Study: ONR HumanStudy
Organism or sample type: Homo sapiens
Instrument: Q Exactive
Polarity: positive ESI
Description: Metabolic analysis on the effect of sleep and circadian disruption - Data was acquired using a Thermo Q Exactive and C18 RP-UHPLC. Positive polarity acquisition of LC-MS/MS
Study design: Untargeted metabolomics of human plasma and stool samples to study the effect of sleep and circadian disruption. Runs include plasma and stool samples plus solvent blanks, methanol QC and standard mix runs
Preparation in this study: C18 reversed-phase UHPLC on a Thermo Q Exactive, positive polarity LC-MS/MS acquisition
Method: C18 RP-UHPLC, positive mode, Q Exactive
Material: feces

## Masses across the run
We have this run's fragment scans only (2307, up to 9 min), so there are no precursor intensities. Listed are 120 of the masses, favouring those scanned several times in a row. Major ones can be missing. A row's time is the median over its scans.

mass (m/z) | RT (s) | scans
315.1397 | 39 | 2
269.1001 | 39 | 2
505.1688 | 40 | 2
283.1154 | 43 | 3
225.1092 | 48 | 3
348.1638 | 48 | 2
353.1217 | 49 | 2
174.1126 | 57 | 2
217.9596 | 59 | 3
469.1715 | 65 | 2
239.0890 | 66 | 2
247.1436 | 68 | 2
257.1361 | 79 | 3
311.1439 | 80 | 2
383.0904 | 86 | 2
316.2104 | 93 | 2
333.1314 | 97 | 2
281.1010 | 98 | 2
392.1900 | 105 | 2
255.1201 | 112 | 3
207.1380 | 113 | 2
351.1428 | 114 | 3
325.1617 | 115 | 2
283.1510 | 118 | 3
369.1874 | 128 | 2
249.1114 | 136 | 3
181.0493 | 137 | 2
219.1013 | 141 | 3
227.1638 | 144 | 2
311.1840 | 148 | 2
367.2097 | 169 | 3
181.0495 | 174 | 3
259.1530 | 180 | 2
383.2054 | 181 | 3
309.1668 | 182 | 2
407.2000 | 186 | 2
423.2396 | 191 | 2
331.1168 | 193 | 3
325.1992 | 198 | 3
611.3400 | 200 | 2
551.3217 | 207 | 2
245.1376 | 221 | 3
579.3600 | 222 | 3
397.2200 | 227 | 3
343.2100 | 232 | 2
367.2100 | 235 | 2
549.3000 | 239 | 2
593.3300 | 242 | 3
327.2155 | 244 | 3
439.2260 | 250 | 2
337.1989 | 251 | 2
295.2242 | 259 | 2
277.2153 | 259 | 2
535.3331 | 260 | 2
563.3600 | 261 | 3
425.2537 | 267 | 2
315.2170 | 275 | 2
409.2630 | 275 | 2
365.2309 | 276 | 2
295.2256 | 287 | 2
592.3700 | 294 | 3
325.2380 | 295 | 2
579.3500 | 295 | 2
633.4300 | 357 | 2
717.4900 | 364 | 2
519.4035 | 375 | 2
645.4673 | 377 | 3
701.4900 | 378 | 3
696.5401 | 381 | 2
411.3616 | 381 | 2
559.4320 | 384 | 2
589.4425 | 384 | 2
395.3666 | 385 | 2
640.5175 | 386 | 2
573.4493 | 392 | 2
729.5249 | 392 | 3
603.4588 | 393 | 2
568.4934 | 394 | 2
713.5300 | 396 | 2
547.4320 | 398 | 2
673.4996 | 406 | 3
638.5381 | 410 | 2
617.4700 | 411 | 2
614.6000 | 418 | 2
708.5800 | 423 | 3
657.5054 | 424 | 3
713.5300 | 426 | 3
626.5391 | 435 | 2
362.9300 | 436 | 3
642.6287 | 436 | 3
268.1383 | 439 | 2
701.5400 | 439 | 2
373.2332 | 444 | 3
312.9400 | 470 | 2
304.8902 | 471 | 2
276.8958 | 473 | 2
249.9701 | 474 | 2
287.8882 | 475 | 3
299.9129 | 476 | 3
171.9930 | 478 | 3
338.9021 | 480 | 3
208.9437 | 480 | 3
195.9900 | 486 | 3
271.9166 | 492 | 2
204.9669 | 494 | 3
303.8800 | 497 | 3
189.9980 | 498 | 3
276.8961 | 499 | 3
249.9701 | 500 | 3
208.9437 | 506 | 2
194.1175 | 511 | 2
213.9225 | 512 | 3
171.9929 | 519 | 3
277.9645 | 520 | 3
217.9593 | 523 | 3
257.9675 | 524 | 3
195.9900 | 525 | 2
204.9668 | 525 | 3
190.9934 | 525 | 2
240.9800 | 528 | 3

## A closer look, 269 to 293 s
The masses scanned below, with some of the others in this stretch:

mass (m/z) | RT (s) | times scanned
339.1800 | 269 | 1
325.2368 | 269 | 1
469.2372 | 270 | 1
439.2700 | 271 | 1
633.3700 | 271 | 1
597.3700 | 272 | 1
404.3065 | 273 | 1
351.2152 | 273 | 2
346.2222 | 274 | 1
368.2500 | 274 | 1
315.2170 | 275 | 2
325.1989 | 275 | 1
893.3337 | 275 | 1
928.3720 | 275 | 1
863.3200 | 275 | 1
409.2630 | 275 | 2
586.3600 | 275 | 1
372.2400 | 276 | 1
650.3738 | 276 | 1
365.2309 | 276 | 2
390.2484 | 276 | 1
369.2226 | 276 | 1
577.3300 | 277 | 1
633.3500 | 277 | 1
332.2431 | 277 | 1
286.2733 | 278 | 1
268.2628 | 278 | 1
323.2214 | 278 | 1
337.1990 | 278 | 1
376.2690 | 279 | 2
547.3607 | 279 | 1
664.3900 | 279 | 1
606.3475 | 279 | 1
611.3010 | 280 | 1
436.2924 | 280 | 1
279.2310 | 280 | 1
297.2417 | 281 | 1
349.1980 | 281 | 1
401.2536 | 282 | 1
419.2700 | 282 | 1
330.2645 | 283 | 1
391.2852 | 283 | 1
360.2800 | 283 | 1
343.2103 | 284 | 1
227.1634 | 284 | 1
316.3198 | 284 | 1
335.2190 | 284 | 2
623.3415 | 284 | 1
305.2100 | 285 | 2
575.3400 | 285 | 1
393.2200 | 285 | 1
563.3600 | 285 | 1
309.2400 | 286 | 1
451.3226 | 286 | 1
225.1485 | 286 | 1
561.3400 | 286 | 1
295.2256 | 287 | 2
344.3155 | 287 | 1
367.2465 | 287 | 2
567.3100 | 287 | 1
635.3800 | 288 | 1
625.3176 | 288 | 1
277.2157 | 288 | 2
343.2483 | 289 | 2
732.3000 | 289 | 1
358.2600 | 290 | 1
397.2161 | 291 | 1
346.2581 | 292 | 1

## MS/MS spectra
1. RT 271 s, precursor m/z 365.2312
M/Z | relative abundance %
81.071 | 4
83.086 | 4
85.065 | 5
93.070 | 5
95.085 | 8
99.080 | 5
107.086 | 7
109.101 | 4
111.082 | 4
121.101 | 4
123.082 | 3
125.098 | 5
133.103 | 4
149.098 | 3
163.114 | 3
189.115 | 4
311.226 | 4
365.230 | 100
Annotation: Tentative composition C21H33O5+.
Peak assignments: 81.071 C6H9+; 83.086 C6H11+; 85.065 C5H9O+; 93.070 C7H9+; 95.085 C7H11+; 99.080 C6H11O+; 107.086 C8H11+; 109.101 C8H13+; 111.082 C7H11O+; 365.230 C21H33O5+ (precursor)
Structure candidates for C21H32O5 [M+H]+, most likely first: Pteridic acid A, CCC1C=CC2(OC1C)OC(C(C)C=CC=CC(=O)O)C(C)C(O)C2C 8%; Mycinamicin IV aglycone, CCC1OC(=O)C=CC(C)C(O)C(C)CC(C)C(=O)C=CC=CC1CO 4%; none of these 88%

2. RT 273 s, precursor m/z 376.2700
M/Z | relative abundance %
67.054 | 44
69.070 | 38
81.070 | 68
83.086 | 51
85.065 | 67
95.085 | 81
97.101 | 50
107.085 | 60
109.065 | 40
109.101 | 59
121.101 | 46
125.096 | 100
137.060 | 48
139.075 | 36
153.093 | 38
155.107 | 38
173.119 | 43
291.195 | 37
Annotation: The ion is C19H38NO6+.
Peak assignments: 67.054 C5H7+; 69.070 C5H9+; 81.070 C6H9+; 83.086 C6H11+; 85.065 C5H9O+; 95.085 C7H11+; 97.101 C7H13+; 107.085 C8H11+; 109.065 C7H9O+; 109.101 C8H13+; 137.060 C8H9O2+; 139.075 C8H11O2+; 155.107 C9H15O2+; 291.195 C18H27O3+

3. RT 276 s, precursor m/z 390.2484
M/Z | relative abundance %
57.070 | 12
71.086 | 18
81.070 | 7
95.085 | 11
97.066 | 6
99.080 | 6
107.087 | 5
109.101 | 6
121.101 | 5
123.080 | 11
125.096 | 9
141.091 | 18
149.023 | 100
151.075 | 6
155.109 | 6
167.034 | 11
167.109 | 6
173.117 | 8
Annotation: C19H36NO7+; most likely C19H32O7 as [M+NH4]+. No structure assigned. A better scan would help confirm this.
Peak assignments: 57.070 C4H9+; 71.086 C5H11+; 81.070 C6H9+; 95.085 C7H11+; 97.066 C6H9O+; 99.080 C6H11O+; 107.087 C8H11+; 109.101 C8H13+; 141.091 C8H13O2+; 149.023 C8H5O3+; 151.075 C9H11O2+; 167.034 C8H7O4+; 173.117 C9H17O3+

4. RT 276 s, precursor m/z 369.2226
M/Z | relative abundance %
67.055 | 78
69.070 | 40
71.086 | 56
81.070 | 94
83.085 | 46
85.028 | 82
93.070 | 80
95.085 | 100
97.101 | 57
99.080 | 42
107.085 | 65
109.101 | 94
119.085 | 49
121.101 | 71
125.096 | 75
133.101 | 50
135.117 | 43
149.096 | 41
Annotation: Tentative composition C18H34NaO6+. Another ion of the same compound would help confirm this.
Peak assignments: 67.055 C5H7+; 69.070 C5H9+; 71.086 C5H11+; 81.070 C6H9+; 83.085 C6H11+; 85.028 C4H5O2+; 93.070 C7H9+; 95.085 C7H11+; 97.101 C7H13+; 99.080 C6H11O+; 107.085 C8H11+; 109.101 C8H13+; 119.085 C9H11+; 133.101 C10H13+; 135.117 C10H15+

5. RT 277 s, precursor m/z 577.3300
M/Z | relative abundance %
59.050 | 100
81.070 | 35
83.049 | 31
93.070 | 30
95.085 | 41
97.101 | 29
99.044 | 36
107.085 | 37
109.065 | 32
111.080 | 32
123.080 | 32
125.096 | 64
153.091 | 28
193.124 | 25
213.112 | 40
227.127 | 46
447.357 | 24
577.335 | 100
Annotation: Low-mass fragments fit 107.085 C8H11+, 97.101 C7H13+, 95.085 C7H11+, 93.070 C7H9+, 81.070 C6H9+, 59.050 C3H7O+.

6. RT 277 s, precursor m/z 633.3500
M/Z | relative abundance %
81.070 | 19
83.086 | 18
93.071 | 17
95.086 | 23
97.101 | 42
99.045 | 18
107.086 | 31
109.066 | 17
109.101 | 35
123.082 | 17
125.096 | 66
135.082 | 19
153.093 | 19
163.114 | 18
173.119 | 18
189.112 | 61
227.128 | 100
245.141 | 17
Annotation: Tentative composition C31H53O13+. Another ion of the same compound would help confirm this.
Peak assignments: 81.070 C6H9+; 83.086 C6H11+; 93.071 C7H9+; 95.086 C7H11+; 97.101 C7H13+; 99.045 C5H7O2+; 107.086 C8H11+; 109.101 C8H13+; 189.112 C9H17O4+; 227.128 C12H19O4+

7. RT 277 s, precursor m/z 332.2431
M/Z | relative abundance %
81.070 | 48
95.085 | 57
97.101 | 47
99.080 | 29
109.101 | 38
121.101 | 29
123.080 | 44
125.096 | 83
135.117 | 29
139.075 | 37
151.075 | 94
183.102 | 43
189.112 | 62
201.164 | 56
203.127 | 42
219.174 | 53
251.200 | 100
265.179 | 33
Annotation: Tentative composition C17H34NO5+.
Peak assignments: 81.070 C6H9+; 95.085 C7H11+; 97.101 C7H13+; 99.080 C6H11O+; 109.101 C8H13+; 135.117 C10H15+; 139.075 C8H11O2+; 151.075 C9H11O2+; 189.112 C9H17O4+; 201.164 C15H21+; 203.127 C10H19O4+; 219.174 C15H23O+; 251.200 C16H27O2+; 265.179 C16H25O3+
Structure candidates for C17H30O5 [M+NH4]+, most likely first: CC(=O)OCC(C)C1CCC2(C)C(O)CCC(C)(O)C2C1O 7%; CC(=O)OC1CCC(C)(O)C2C(O)C(C(C)CO)CCC12C 3%; none of these 90%

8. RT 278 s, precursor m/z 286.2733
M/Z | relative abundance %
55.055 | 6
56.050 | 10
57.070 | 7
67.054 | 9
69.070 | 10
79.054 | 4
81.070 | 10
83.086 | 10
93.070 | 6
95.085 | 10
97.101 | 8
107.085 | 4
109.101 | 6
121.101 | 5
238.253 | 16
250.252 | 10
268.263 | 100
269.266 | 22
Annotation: C17H36NO2+; most likely C17H35NO2 as [M+H]+. No structure assigned. Class: Organooxygen compounds.
Peak assignments: 55.055 C4H7+; 56.050 C3H6N+; 57.070 C4H9+; 67.054 C5H7+; 69.070 C5H9+; 79.054 C6H7+; 81.070 C6H9+; 83.086 C6H11+; 93.070 C7H9+; 95.085 C7H11+; 97.101 C7H13+; 107.085 C8H11+; 109.101 C8H13+; 238.253 C16H32N+ (CH4O2 lost); 250.252 C17H32N+ (2 H2O lost); 268.263 C17H34NO+ (H2O lost)

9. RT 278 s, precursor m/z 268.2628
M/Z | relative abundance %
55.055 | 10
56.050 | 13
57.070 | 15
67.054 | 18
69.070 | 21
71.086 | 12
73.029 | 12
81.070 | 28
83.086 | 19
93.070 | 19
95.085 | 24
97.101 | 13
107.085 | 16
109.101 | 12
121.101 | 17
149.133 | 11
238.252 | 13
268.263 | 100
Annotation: Appears at about the same time as scan 8, and the two masses fit one molecule, C17H35NO2, as [M+H]+ there and [M+H-H2O]+ here. So this ion is probably C17H34NO+.
Peak assignments: 55.055 C4H7+; 56.050 C3H6N+; 57.070 C4H9+; 67.054 C5H7+; 69.070 C5H9+; 71.086 C5H11+; 81.070 C6H9+; 83.086 C6H11+; 93.070 C7H9+; 95.085 C7H11+; 97.101 C7H13+; 107.085 C8H11+; 109.101 C8H13+; 238.252 C16H32N+ (CH2O lost); 268.263 C17H34NO+ (precursor)

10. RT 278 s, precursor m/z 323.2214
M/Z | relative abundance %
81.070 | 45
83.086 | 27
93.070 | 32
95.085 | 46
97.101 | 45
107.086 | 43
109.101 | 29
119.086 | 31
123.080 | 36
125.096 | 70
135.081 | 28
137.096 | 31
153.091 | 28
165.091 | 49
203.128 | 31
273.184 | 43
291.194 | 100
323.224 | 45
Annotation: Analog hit: FA 18:3;O2 | [M+H-H2O]+ | delta +30.0106 | +CH2O. That gives C19H31O4+. The link is tentative.
Peak assignments: 81.070 C6H9+; 83.086 C6H11+; 93.070 C7H9+; 95.085 C7H11+; 97.101 C7H13+; 107.086 C8H11+; 109.101 C8H13+; 119.086 C9H11+; 135.081 C9H11O+; 137.096 C9H13O+; 153.091 C9H13O2+; 165.091 C10H13O2+; 323.224 C19H31O4+ (precursor)

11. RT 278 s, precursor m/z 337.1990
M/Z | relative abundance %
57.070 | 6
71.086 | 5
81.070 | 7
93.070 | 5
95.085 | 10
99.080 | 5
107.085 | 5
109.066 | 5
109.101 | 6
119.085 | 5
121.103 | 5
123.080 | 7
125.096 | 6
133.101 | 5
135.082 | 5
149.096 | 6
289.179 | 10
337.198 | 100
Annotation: Tentative composition C19H29O5+. The call may need more than this one scan.
Peak assignments: 57.070 C4H9+; 71.086 C5H11+; 81.070 C6H9+; 93.070 C7H9+; 95.085 C7H11+; 99.080 C6H11O+; 107.085 C8H11+; 109.066 C7H9O+; 109.101 C8H13+; 119.085 C9H11+; 133.101 C10H13+; 289.179 C18H25O3+ (CH4O2 lost); 337.198 C19H29O5+ (precursor)

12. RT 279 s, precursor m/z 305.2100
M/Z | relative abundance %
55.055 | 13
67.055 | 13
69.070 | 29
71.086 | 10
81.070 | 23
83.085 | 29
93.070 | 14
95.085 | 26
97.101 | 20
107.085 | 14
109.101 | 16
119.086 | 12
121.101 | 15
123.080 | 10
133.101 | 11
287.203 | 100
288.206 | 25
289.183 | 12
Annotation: Tentative composition C19H29O3+. Another ion of the same compound would help confirm this.
Peak assignments: 55.055 C4H7+; 67.055 C5H7+; 69.070 C5H9+; 71.086 C5H11+; 81.070 C6H9+; 83.085 C6H11+; 93.070 C7H9+; 95.085 C7H11+; 97.101 C7H13+; 107.085 C8H11+; 109.101 C8H13+; 119.086 C9H11+; 133.101 C10H13+; 287.203 C19H27O2+ (H2O lost)

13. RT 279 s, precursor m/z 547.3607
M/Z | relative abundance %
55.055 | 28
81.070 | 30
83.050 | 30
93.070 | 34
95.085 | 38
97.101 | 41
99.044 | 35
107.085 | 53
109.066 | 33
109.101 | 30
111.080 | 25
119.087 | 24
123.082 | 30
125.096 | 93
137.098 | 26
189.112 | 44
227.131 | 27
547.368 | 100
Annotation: Low-mass fragments fit 109.101 C8H13+, 109.066 C7H9O+, 107.085 C8H11+, 97.101 C7H13+, 95.085 C7H11+, 93.070 C7H9+, 83.050 C5H7O+, 81.070 C6H9+, 55.055 C4H7+.

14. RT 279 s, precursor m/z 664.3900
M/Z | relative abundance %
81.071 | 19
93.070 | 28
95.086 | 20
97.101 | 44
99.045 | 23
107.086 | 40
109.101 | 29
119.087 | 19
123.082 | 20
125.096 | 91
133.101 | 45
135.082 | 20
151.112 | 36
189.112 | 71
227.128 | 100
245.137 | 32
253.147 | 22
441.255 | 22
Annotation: The ion is C32H58NO13+.
Peak assignments: 81.071 C6H9+; 93.070 C7H9+; 95.086 C7H11+; 97.101 C7H13+; 99.045 C5H7O2+; 107.086 C8H11+; 109.101 C8H13+; 119.087 C9H11+; 133.101 C10H13+; 151.112 C10H15O+; 189.112 C9H17O4+; 227.128 C12H19O4+; 245.137 C12H21O5+

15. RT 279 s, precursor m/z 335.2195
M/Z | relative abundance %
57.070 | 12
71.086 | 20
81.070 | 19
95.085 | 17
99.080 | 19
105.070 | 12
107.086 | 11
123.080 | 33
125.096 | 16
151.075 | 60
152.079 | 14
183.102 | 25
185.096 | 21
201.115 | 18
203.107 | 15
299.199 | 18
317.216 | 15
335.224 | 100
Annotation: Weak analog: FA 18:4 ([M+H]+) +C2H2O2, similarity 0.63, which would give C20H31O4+. Neutral losses: 2 H2O to 299.199. Low-mass fragments fit 107.086 C8H11+, 105.070 C8H9+, 95.085 C7H11+, 81.070 C6H9+, 71.086 C5H11+, 57.070 C4H9+.

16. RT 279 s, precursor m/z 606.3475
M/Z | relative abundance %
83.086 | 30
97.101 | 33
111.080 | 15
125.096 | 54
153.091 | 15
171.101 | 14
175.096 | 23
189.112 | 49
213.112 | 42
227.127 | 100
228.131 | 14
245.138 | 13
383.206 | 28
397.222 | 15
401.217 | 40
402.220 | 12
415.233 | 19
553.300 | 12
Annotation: Tentative composition C29H52NO12+.
Peak assignments: 83.086 C6H11+; 97.101 C7H13+; 111.080 C7H11O+; 153.091 C9H13O2+; 171.101 C9H15O3+; 175.096 C8H15O4+; 189.112 C9H17O4+; 213.112 C11H17O4+; 227.127 C12H19O4+; 245.138 C12H21O5+; 383.206 C20H31O7+; 397.222 C21H33O7+; 401.217 C20H33O8+; 415.233 C21H35O8+; 553.300 C29H45O10+ (2 H2O + NH3 lost)

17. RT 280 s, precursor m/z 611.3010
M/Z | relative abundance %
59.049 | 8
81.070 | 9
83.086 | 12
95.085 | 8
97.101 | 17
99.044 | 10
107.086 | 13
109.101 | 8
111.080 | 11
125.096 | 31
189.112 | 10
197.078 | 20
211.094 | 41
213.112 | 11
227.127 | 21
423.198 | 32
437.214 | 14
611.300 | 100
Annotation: Tentative composition C29H48NaO12+.
Peak assignments: 59.049 C3H7O+; 81.070 C6H9+; 83.086 C6H11+; 95.085 C7H11+; 97.101 C7H13+; 99.044 C5H7O2+; 107.086 C8H11+; 109.101 C8H13+; 111.080 C7H11O+; 189.112 C9H17O4+; 197.078 C8H14NaO4+; 211.094 C9H16NaO4+; 213.112 C11H17O4+; 611.300 C29H48NaO12+ (precursor)

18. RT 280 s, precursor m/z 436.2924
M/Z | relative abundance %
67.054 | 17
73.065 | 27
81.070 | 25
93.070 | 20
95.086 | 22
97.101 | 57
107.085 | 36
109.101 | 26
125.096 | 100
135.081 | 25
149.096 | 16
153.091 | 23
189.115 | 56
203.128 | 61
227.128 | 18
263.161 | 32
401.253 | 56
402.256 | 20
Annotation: Tentative composition C21H42NO8+.
Peak assignments: 67.054 C5H7+; 73.065 C4H9O+; 81.070 C6H9+; 93.070 C7H9+; 95.086 C7H11+; 97.101 C7H13+; 107.085 C8H11+; 109.101 C8H13+; 135.081 C9H11O+; 153.091 C9H13O2+; 203.128 C10H19O4+; 227.128 C12H19O4+; 401.253 C21H37O7+ (H2O + NH3 lost)

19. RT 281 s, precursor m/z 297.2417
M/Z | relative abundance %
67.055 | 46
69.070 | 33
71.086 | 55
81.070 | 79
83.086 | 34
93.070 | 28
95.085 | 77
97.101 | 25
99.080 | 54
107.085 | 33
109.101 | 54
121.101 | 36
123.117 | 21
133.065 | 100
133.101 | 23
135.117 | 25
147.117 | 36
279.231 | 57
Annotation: The ion is C18H33O3+.
Peak assignments: 67.055 C5H7+; 69.070 C5H9+; 71.086 C5H11+; 81.070 C6H9+; 83.086 C6H11+; 93.070 C7H9+; 95.085 C7H11+; 97.101 C7H13+; 99.080 C6H11O+; 107.085 C8H11+; 109.101 C8H13+; 123.117 C9H15+; 133.065 C9H9O+; 133.101 C10H13+; 135.117 C10H15+; 147.117 C11H15+; 279.231 C18H31O2+ (H2O lost)

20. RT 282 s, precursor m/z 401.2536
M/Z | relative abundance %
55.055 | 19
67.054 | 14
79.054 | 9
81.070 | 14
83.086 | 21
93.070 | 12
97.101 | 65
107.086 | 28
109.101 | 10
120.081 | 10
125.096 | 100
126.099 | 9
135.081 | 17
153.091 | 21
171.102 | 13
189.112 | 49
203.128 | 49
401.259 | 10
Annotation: C21H37O7+; most likely C21H36O7 as [M+H]+. No structure assigned.
Peak assignments: 55.055 C4H7+; 67.054 C5H7+; 79.054 C6H7+; 81.070 C6H9+; 83.086 C6H11+; 93.070 C7H9+; 97.101 C7H13+; 107.086 C8H11+; 109.101 C8H13+; 135.081 C9H11O+; 153.091 C9H13O2+; 171.102 C9H15O3+; 189.112 C9H17O4+; 203.128 C10H19O4+
Structure candidates for C21H36O7 [M+H]+, most likely first: Bonactin, CCC(O)CC1CCC(C(C)C(=O)OC(C)CC2CCC(C(C)C(=O)O)O2)O1 10%; none of these 90%

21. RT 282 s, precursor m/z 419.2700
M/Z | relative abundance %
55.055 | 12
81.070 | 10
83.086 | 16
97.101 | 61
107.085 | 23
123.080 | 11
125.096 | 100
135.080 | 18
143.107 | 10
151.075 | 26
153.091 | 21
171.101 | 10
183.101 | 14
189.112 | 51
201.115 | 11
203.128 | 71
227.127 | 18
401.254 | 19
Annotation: Low-mass fragments fit 107.085 C8H11+, 97.101 C7H13+, 83.086 C6H11+, 81.070 C6H9+, 55.055 C4H7+.

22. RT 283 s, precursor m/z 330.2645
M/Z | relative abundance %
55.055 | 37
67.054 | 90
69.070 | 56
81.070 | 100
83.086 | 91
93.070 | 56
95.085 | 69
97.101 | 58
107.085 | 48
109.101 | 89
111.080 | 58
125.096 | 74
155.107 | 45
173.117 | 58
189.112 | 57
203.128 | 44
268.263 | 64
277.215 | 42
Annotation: The ion is C18H36NO4+.
Peak assignments: 55.055 C4H7+; 67.054 C5H7+; 69.070 C5H9+; 81.070 C6H9+; 83.086 C6H11+; 93.070 C7H9+; 95.085 C7H11+; 97.101 C7H13+; 107.085 C8H11+; 109.101 C8H13+; 111.080 C7H11O+; 155.107 C9H15O2+; 173.117 C9H17O3+; 189.112 C9H17O4+; 203.128 C10H19O4+; 268.263 C17H34NO+ (CH2O3 lost); 277.215 C18H29O2+ (2 H2O + NH3 lost)

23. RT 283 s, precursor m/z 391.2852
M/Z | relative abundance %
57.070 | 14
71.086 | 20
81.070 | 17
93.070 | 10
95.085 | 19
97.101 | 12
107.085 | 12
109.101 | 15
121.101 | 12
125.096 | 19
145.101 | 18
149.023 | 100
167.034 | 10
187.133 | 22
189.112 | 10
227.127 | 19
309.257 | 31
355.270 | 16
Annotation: Tentative composition C24H39O4+.
Peak assignments: 57.070 C4H9+; 71.086 C5H11+; 81.070 C6H9+; 93.070 C7H9+; 95.085 C7H11+; 97.101 C7H13+; 107.085 C8H11+; 109.101 C8H13+; 145.101 C11H13+; 149.023 C8H5O3+; 167.034 C8H7O4+; 187.133 C10H19O3+; 189.112 C9H17O4+; 227.127 C12H19O4+; 309.257 C23H33+

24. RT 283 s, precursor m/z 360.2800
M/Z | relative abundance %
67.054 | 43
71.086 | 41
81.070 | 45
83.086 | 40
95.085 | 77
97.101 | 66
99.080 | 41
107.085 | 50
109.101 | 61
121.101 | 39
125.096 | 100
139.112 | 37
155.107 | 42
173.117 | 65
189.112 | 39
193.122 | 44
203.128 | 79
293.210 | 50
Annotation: Low-mass fragments fit 109.101 C8H13+, 107.085 C8H11+, 97.101 C7H13+, 95.085 C7H11+, 83.086 C6H11+, 81.070 C6H9+, 71.086 C5H11+, 67.054 C5H7+.

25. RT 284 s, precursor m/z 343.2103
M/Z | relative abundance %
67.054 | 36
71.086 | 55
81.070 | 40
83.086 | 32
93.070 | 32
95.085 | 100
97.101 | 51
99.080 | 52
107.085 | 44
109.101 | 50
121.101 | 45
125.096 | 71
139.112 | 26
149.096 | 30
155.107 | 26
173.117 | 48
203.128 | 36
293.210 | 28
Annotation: The ion is C18H31O6+. A better scan would help confirm this.
Peak assignments: 67.054 C5H7+; 71.086 C5H11+; 81.070 C6H9+; 83.086 C6H11+; 93.070 C7H9+; 95.085 C7H11+; 97.101 C7H13+; 99.080 C6H11O+; 107.085 C8H11+; 109.101 C8H13+; 139.112 C9H15O+; 155.107 C9H15O2+; 173.117 C9H17O3+; 203.128 C10H19O4+

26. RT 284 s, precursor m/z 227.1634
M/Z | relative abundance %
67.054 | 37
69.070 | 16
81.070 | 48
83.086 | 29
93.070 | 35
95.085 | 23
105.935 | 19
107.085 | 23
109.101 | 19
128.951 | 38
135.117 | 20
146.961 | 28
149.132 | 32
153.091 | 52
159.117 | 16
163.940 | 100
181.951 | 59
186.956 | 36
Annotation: Tentative composition C13H23O3+.
Peak assignments: 67.054 C5H7+; 69.070 C5H9+; 81.070 C6H9+; 83.086 C6H11+; 93.070 C7H9+; 95.085 C7H11+; 107.085 C8H11+; 109.101 C8H13+; 135.117 C10H15+ (C3H8O3 lost); 149.132 C11H17+ (C2H6O3 lost); 153.091 C9H13O2+ (C4H10O lost); 159.117 C12H15+

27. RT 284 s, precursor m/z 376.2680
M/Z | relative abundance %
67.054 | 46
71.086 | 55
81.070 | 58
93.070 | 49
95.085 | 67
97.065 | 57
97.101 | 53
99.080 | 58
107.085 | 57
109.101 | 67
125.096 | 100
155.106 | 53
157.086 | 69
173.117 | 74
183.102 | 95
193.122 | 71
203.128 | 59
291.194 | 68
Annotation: The ion is C19H38NO6+.
Peak assignments: 67.054 C5H7+; 71.086 C5H11+; 81.070 C6H9+; 93.070 C7H9+; 95.085 C7H11+; 97.065 C6H9O+; 97.101 C7H13+; 99.080 C6H11O+; 107.085 C8H11+; 109.101 C8H13+; 155.106 C9H15O2+; 157.086 C8H13O3+; 173.117 C9H17O3+; 183.102 C10H15O3+; 193.122 C12H17O2+; 203.128 C10H19O4+; 291.194 C18H27O3+

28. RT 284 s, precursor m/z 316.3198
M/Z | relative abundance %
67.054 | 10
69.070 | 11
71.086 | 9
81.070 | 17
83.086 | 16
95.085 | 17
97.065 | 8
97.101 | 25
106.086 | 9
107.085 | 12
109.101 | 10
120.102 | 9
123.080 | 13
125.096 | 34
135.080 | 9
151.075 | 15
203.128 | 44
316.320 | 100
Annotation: The ion is C19H42NO2+. A better scan would help confirm this.
Peak assignments: 67.054 C5H7+; 69.070 C5H9+; 71.086 C5H11+; 81.070 C6H9+; 83.086 C6H11+; 95.085 C7H11+; 97.065 C6H9O+; 97.101 C7H13+; 107.085 C8H11+; 109.101 C8H13+; 316.320 C19H42NO2+ (precursor)

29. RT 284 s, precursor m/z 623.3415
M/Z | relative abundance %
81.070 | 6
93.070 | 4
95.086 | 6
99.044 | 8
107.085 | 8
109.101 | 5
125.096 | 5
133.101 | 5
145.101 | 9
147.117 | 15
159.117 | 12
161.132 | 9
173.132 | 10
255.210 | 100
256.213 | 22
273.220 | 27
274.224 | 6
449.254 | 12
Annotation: C33H51O11+; most likely C33H50O11 as [M+H]+. No structure assigned.
Peak assignments: 81.070 C6H9+; 93.070 C7H9+; 95.086 C7H11+; 99.044 C5H7O2+; 107.085 C8H11+; 109.101 C8H13+; 133.101 C10H13+; 145.101 C11H13+; 147.117 C11H15+; 159.117 C12H15+; 161.132 C12H17+; 173.132 C13H17+; 255.210 C19H27+; 273.220 C19H29O+; 449.254 C25H37O7+
Structure candidates for C33H50O11 [M+H]+, most likely first: CC1C2C(CC3C4CCC5CC(OC6OC(C(=O)O)C(O)C(O)C6O)CCC5(C)C4CCC32C)OC12CCC(C(=O)O)CO2 (in silico) 14%; none of these 86%

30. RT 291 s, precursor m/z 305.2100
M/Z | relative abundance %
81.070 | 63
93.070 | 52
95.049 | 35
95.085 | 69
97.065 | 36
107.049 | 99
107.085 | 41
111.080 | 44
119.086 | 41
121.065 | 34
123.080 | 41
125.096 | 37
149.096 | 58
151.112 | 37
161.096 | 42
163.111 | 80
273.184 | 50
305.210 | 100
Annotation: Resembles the [M+H-H2O]+ spectrum of FA 18:3;O2 (m/z 293.2111); the precursor differs by +C. Ion formula C19H29O3+. Treat the relationship as a lead only.
Peak assignments: 81.070 C6H9+; 93.070 C7H9+; 95.049 C6H7O+; 95.085 C7H11+; 97.065 C6H9O+; 107.049 C7H7O+; 107.085 C8H11+; 111.080 C7H11O+; 119.086 C9H11+; 121.065 C8H9O+; 161.096 C11H13O+; 163.111 C11H15O+; 305.210 C19H29O3+ (precursor)

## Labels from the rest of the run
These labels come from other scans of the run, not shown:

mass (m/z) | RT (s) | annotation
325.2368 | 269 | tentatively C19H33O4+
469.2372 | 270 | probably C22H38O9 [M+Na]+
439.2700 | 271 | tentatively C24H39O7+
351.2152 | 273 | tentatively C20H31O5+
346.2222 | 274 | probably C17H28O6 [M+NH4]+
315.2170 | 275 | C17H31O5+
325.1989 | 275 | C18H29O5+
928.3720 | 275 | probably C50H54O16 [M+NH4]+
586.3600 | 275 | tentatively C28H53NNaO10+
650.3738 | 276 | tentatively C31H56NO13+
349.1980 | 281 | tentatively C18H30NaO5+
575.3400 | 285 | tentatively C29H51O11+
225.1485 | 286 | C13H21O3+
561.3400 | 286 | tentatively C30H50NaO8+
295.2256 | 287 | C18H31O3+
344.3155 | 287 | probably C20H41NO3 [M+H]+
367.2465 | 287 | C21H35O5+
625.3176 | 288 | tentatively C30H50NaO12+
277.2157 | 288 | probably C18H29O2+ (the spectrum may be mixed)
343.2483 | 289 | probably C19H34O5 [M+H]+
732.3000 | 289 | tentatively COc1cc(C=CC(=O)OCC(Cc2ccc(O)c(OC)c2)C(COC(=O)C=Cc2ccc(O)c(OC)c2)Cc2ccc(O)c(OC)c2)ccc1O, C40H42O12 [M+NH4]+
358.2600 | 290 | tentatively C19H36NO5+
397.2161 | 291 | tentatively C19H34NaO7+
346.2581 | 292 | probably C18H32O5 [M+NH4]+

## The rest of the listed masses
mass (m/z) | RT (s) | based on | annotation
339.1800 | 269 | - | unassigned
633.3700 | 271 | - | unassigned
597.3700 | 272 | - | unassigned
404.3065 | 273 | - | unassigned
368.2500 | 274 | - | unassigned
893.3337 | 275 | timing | probably [M+H-H2O]+ of the molecule that gives 928.3720 (C50H54O16)
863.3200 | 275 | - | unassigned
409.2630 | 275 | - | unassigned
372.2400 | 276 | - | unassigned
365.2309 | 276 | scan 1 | tentatively C21H33O5+
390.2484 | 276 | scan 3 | probably C19H32O7 [M+NH4]+
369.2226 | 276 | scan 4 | tentatively C18H34NaO6+
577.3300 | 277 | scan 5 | unassigned
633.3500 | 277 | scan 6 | tentatively C31H53O13+
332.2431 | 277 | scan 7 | tentatively C17H34NO5+
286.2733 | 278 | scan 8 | probably C17H35NO2 [M+H]+
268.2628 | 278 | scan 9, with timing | probably [M+H-H2O]+ of the molecule that gives 286.2733 (C17H35NO2)
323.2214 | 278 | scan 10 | C19H31O4+
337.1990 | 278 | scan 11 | tentatively C19H29O5+
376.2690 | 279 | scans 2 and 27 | C19H38NO6+
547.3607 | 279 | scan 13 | unassigned
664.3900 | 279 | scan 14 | C32H58NO13+
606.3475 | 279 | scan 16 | tentatively C29H52NO12+
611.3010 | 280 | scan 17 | tentatively C29H48NaO12+
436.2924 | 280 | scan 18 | tentatively C21H42NO8+
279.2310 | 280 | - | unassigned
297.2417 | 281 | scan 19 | C18H33O3+
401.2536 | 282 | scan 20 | probably C21H36O7 [M+H]+
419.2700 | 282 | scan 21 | unassigned
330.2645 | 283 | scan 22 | C18H36NO4+
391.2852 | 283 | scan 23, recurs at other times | tentatively C24H39O4+ (perhaps background, or a peak's tail)
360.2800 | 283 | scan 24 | unassigned
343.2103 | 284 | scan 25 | probably C18H31O6+
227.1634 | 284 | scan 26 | tentatively C13H23O3+
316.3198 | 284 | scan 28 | probably C19H42NO2+
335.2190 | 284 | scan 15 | unassigned
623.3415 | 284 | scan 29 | probably C33H50O11 [M+H]+
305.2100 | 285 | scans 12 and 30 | tentatively C19H29O3+
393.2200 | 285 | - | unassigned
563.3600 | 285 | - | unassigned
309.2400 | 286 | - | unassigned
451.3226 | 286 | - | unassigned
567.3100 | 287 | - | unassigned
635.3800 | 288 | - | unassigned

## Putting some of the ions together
- At 275 s, 2 masses probably come from one molecule, C50H54O16: 928.3720 [M+NH4]+ and 893.3337 [M+H-H2O]+.
- At 278 s, 2 masses probably come from one molecule, C17H35NO2: 286.2733 [M+H]+ and 268.2628 [M+H-H2O]+.